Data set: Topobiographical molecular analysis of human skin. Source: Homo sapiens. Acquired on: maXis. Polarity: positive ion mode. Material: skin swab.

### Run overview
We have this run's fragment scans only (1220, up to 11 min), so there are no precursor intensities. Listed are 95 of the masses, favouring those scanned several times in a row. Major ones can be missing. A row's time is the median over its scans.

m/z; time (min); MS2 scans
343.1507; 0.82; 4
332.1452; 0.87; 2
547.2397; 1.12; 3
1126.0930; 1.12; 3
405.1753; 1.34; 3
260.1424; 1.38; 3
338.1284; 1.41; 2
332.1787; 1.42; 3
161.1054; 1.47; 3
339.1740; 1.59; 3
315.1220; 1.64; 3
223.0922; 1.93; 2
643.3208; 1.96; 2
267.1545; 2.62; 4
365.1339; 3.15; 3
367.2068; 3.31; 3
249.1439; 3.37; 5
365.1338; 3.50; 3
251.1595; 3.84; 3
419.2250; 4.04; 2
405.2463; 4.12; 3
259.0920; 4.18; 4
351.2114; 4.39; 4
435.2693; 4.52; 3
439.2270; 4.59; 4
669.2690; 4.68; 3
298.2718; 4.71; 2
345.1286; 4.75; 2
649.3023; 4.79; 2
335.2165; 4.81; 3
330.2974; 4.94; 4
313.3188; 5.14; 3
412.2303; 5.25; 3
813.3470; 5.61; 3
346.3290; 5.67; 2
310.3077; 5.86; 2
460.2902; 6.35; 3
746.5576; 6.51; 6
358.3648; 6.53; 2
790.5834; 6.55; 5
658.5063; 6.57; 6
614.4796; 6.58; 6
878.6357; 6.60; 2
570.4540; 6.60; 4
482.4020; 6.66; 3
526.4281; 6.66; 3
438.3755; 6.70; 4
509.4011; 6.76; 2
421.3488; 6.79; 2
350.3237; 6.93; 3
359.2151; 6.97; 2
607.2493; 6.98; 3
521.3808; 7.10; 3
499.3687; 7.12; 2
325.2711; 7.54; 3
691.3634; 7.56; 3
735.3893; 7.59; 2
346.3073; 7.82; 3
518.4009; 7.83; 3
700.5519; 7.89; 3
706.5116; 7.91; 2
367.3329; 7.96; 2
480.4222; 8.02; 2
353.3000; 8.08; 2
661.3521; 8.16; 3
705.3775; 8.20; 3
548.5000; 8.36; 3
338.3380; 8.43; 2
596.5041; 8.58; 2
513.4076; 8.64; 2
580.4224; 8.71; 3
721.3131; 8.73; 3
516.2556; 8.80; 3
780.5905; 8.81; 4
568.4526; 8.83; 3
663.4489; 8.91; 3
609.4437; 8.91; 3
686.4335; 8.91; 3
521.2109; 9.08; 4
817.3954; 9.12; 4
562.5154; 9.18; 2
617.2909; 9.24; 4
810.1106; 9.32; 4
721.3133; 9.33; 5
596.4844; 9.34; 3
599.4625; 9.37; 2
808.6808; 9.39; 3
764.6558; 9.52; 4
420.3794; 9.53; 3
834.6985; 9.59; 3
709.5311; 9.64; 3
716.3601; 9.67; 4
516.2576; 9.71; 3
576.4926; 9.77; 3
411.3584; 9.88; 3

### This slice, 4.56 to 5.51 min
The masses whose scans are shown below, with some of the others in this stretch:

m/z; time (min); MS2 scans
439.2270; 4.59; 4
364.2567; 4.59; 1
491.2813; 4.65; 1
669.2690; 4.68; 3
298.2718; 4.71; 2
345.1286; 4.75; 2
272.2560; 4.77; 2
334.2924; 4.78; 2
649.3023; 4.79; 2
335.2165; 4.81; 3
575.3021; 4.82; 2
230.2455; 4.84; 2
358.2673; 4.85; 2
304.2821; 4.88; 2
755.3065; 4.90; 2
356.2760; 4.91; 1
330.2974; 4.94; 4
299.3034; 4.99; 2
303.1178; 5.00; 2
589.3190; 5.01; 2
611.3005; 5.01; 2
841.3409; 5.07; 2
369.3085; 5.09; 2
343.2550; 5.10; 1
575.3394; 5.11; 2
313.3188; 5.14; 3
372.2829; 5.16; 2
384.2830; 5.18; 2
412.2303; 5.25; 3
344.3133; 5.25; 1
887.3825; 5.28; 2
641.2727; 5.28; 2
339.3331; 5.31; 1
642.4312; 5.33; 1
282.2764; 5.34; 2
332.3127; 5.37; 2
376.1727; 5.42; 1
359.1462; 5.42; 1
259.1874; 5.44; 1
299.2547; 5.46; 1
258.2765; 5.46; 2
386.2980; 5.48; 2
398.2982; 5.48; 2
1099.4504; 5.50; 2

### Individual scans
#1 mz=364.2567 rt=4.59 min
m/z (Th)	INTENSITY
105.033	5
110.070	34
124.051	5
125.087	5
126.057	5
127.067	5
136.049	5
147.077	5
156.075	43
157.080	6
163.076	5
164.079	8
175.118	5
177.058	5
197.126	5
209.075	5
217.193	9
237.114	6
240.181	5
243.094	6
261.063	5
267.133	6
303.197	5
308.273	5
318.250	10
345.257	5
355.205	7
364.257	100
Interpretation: Best ion formula, uncertain: C20H34N3O3+. Class: Carboxylic acids and derivatives.
Peak formulas, by exact mass:
- m/z 105.033 C7H5O+
- m/z 110.070 C5H8N3+
- m/z 136.049 C6H6N3O+
- m/z 147.077 C5H11N2O3+
- m/z 156.075 C6H10N3O2+
- m/z 163.076 C10H11O2+
- m/z 197.126 C10H17N2O2+
- m/z 217.193 C16H25+
- m/z 303.197 C19H27O3+ (loss of CH7N3)
- m/z 318.250 C19H32N3O+ (loss of CH2O2)
- m/z 364.257 C20H34N3O3+ (precursor)
Candidates for C20H33N3O3 [M+H]+, with the chance of each:
- His-C14:1, CCCCC=CCCCCCCCC(=O)NC(Cc1ncc[nH]1)C(=O)O: 0.17
- not listed: 0.83

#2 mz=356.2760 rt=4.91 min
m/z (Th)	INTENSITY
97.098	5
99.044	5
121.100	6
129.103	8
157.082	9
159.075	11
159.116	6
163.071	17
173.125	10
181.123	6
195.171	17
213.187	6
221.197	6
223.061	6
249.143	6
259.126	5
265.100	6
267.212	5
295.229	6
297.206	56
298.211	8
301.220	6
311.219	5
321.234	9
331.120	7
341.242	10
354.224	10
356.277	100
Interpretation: Best ion formula, uncertain: C20H38NO4+. This scan alone may not settle the call.

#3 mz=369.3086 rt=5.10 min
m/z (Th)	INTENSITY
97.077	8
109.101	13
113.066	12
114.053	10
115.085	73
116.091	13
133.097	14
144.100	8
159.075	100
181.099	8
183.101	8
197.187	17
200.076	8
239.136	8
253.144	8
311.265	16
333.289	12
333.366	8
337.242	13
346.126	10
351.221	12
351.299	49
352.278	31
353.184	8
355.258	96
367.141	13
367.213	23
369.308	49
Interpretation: C21H41N2O3+; most likely C21H40N2O3 as [M+H]+. No structure assigned. This scan alone may not settle the call.
Peak formulas, by exact mass:
- m/z 97.077 C5H9N2+
- m/z 109.101 C8H13+
- m/z 114.053 C5H8NO2+
- m/z 115.085 C5H11N2O+
- m/z 133.097 C5H13N2O2+
- m/z 144.100 C7H14NO2+
- m/z 159.075 C6H11N2O3+
- m/z 181.099 C14H13+
- m/z 183.101 C10H15O3+
- m/z 197.187 C13H25O+
- m/z 311.265 C18H35N2O2+ (loss of C3H6O)
- m/z 333.289 C21H37N2O+ (loss of 2 H2O)
- m/z 351.299 C21H39N2O2+ (loss of H2O)
- m/z 369.308 C21H41N2O3+ (precursor)

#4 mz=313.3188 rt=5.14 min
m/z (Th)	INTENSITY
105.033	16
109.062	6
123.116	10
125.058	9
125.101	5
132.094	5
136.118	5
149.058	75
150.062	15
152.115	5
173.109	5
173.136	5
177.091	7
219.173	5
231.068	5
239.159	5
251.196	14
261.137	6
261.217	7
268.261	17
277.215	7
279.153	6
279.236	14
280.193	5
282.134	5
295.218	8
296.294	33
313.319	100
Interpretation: Best ion formula, uncertain: C19H41N2O+. This scan alone may not settle the call.

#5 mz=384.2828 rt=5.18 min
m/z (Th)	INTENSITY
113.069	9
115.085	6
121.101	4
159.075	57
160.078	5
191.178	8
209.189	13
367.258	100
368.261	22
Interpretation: Likely the lipid FA 14:1 amide of citrulline (C20H37N3O4, [M+H]+).
Peak formulas, by exact mass:
- m/z 113.069 C5H9N2O+
- m/z 115.085 C5H11N2O+
- m/z 121.101 C9H13+
- m/z 159.075 C6H11N2O3+
- m/z 191.178 C14H23+
- m/z 209.189 C14H25O+
- m/z 367.258 C20H35N2O4+ (loss of NH3)

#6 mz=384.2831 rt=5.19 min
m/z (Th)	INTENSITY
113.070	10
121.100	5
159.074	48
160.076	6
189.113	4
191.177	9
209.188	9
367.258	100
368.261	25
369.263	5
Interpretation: Likely the lipid FA 14:1 amide of citrulline (C20H37N3O4, [M+H]+).
Peak formulas, by exact mass:
- m/z 113.070 C5H9N2O+
- m/z 121.100 C9H13+
- m/z 159.074 C6H11N2O3+
- m/z 189.113 C9H17O4+
- m/z 191.177 C14H23+
- m/z 209.188 C14H25O+
- m/z 367.258 C20H35N2O4+ (loss of NH3)

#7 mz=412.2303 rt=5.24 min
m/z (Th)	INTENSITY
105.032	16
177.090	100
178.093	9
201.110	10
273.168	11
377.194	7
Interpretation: C21H34NO7+; most likely C21H30O7 as [M+NH4]+. No structure assigned.
Peak formulas, by exact mass:
- m/z 105.032 C7H5O+
- m/z 177.090 C11H13O2+
- m/z 201.110 C10H17O4+
- m/z 273.168 C14H25O5+
- m/z 377.194 C21H29O6+ (loss of H2O + NH3)

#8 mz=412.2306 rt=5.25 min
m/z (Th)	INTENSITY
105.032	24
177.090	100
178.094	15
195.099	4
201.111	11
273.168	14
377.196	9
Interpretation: C21H34NO7+; most likely C21H30O7 as [M+NH4]+. No structure assigned.
Peak formulas, by exact mass:
- m/z 105.032 C7H5O+
- m/z 177.090 C11H13O2+
- m/z 195.099 C11H15O3+
- m/z 201.111 C10H17O4+
- m/z 273.168 C14H25O5+
- m/z 377.196 C21H29O6+ (loss of H2O + NH3)

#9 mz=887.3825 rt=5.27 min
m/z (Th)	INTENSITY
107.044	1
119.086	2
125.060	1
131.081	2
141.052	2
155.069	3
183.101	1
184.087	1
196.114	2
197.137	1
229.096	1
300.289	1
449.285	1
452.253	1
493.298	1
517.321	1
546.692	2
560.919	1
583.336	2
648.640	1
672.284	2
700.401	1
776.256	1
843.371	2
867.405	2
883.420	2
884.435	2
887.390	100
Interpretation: C40H64NaO20+; most likely C40H64O20 as [M+Na]+. No structure assigned. This ion alone may not settle the call.
Peak formulas, by exact mass:
- m/z 107.044 C5H8NaO+
- m/z 119.086 C9H11+
- m/z 125.060 C7H9O2+
- m/z 155.069 C8H11O3+
- m/z 183.101 C10H15O3+
- m/z 887.390 C40H64NaO20+ (precursor)

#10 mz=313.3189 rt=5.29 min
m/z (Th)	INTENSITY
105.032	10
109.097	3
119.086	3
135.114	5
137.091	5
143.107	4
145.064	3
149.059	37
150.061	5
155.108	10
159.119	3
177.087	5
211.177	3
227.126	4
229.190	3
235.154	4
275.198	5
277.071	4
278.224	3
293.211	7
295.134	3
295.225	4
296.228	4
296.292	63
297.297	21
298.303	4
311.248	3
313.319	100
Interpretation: Best ion formula, uncertain: C19H41N2O+.

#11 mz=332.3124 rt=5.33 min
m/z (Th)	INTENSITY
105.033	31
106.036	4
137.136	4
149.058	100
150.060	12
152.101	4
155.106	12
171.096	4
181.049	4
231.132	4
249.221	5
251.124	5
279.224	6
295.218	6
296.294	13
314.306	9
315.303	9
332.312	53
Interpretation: Best ion formula, uncertain: C19H42NO3+. This scan alone may not settle the call.

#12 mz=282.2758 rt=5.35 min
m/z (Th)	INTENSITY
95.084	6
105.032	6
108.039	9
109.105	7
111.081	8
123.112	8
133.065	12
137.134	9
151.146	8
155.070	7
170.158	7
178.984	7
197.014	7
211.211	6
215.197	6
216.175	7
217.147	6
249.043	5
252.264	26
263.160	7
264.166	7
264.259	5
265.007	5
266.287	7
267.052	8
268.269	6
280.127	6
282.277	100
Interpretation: Best ion formula, uncertain: C18H36NO+. This scan alone may not settle the call.

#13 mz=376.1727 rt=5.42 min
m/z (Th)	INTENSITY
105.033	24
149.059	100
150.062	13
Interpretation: [M+NH4]+ of C20H22O6, probably Triethylene glycol dibenzoate, O=C(OCCOCCOCCOC(=O)c1ccccc1)c1ccccc1. Class: Benzene and substituted derivatives. This scan alone may not settle the call.
Peak formulas, by exact mass:
- m/z 105.033 C7H5O+ benzoyl
- m/z 149.059 C9H9O2+
Candidates for C20H22O6 [M+NH4]+, with the chance of each:
- Triethylene glycol dibenzoate, O=C(OCCOCCOCCOC(=O)c1ccccc1)c1ccccc1: 0.83
- not listed: 0.17

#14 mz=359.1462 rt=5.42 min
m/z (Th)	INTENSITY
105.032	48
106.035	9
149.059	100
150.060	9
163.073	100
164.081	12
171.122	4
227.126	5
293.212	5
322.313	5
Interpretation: Appears at about the same time as scan 13, and together they fit one molecule, C20H22O6, as [M+NH4]+ there and [M+H]+ here. Going by this scan only: Best ion formula, uncertain: C18H24NaO6+.
Peak formulas, by exact mass:
- m/z 149.059 C9H9O2+
Candidates for C18H24O6 [M+Na]+, with the chance of each:
- 2-[2-[2-(2-prop-2-ynoxyethoxy)ethoxy]ethoxy]ethyl benzoate, C#CCOCCOCCOCCOCCOC(=O)c1ccccc1: 0.23
- not listed: 0.77

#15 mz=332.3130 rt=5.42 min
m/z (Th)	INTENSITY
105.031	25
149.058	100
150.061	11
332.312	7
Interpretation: Best ion formula, uncertain: C19H42NO3+.

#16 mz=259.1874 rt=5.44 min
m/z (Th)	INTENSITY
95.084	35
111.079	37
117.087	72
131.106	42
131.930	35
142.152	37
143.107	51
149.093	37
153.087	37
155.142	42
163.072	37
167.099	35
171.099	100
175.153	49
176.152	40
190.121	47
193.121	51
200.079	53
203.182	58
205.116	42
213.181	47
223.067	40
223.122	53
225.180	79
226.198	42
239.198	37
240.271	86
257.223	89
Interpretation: Best ion formula, uncertain: C14H27O4+. This scan alone may not settle the call.

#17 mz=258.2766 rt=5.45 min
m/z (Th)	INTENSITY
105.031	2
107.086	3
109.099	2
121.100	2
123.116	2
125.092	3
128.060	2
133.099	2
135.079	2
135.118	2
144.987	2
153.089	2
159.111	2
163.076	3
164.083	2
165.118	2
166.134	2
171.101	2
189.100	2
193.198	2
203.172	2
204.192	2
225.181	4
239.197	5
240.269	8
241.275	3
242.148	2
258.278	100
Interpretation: Best ion formula, uncertain: C16H36NO+. This scan alone may not settle the call.

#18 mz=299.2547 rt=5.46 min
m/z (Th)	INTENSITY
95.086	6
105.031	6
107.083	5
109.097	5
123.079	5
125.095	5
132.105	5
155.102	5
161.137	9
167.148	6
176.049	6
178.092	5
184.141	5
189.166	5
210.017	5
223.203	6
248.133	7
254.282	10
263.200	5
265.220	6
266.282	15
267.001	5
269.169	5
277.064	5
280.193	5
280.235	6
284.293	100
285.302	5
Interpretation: Best ion formula, uncertain: C18H35O3+. This scan alone may not settle the call. Much of the strong signal is not assigned to this ion.

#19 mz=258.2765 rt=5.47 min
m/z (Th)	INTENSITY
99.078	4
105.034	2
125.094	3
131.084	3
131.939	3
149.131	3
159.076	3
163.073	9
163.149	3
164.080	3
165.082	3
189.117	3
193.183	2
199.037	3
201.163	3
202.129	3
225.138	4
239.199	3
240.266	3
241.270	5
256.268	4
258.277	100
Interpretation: Best ion formula, uncertain: C16H36NO+. This scan alone may not settle the call.

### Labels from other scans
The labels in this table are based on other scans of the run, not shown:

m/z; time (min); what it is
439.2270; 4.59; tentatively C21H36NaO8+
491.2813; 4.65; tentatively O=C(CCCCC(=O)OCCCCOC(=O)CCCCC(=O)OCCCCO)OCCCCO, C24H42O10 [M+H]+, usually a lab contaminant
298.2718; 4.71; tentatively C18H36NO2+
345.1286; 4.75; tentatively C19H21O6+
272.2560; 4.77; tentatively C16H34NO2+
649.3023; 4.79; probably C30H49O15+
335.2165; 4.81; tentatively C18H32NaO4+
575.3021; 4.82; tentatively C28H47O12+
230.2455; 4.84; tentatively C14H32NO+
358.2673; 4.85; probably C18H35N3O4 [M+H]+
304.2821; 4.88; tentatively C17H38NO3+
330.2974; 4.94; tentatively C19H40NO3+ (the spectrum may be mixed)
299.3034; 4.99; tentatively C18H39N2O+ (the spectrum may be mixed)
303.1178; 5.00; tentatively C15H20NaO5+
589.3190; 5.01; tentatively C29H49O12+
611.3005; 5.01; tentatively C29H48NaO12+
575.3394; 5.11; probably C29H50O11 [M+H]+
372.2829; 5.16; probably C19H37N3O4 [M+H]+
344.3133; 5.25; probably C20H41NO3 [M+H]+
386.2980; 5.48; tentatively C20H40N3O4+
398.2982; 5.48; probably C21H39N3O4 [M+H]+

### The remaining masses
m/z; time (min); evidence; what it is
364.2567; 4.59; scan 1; tentatively C20H34N3O3+
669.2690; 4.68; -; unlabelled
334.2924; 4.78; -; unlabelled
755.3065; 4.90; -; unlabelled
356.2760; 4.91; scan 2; tentatively C20H38NO4+
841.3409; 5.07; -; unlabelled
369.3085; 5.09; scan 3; probably C21H40N2O3 [M+H]+
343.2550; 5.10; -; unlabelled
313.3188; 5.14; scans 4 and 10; tentatively C19H41N2O+
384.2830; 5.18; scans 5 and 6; likely FA 14:1 amide of citrulline, C20H37N3O4 [M+H]+
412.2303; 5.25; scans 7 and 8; probably C21H30O7 [M+NH4]+
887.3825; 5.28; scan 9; probably C40H64O20 [M+Na]+
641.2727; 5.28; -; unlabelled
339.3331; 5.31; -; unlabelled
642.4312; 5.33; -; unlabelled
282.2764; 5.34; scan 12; tentatively C18H36NO+
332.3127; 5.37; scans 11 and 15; tentatively C19H42NO3+
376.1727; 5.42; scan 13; likely Triethylene glycol dibenzoate, C20H22O6 [M+NH4]+, usually a lab contaminant
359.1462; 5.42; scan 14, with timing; tentatively C18H24NaO6+, though it may just be [M+H]+ of the molecule that gives 376.1727 (likely Triethylene glycol dibenzoate), usually a lab contaminant
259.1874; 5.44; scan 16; tentatively C14H27O4+
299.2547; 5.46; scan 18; tentatively C18H35O3+ (the spectrum may be mixed)
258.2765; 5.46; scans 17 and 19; tentatively C16H36NO+
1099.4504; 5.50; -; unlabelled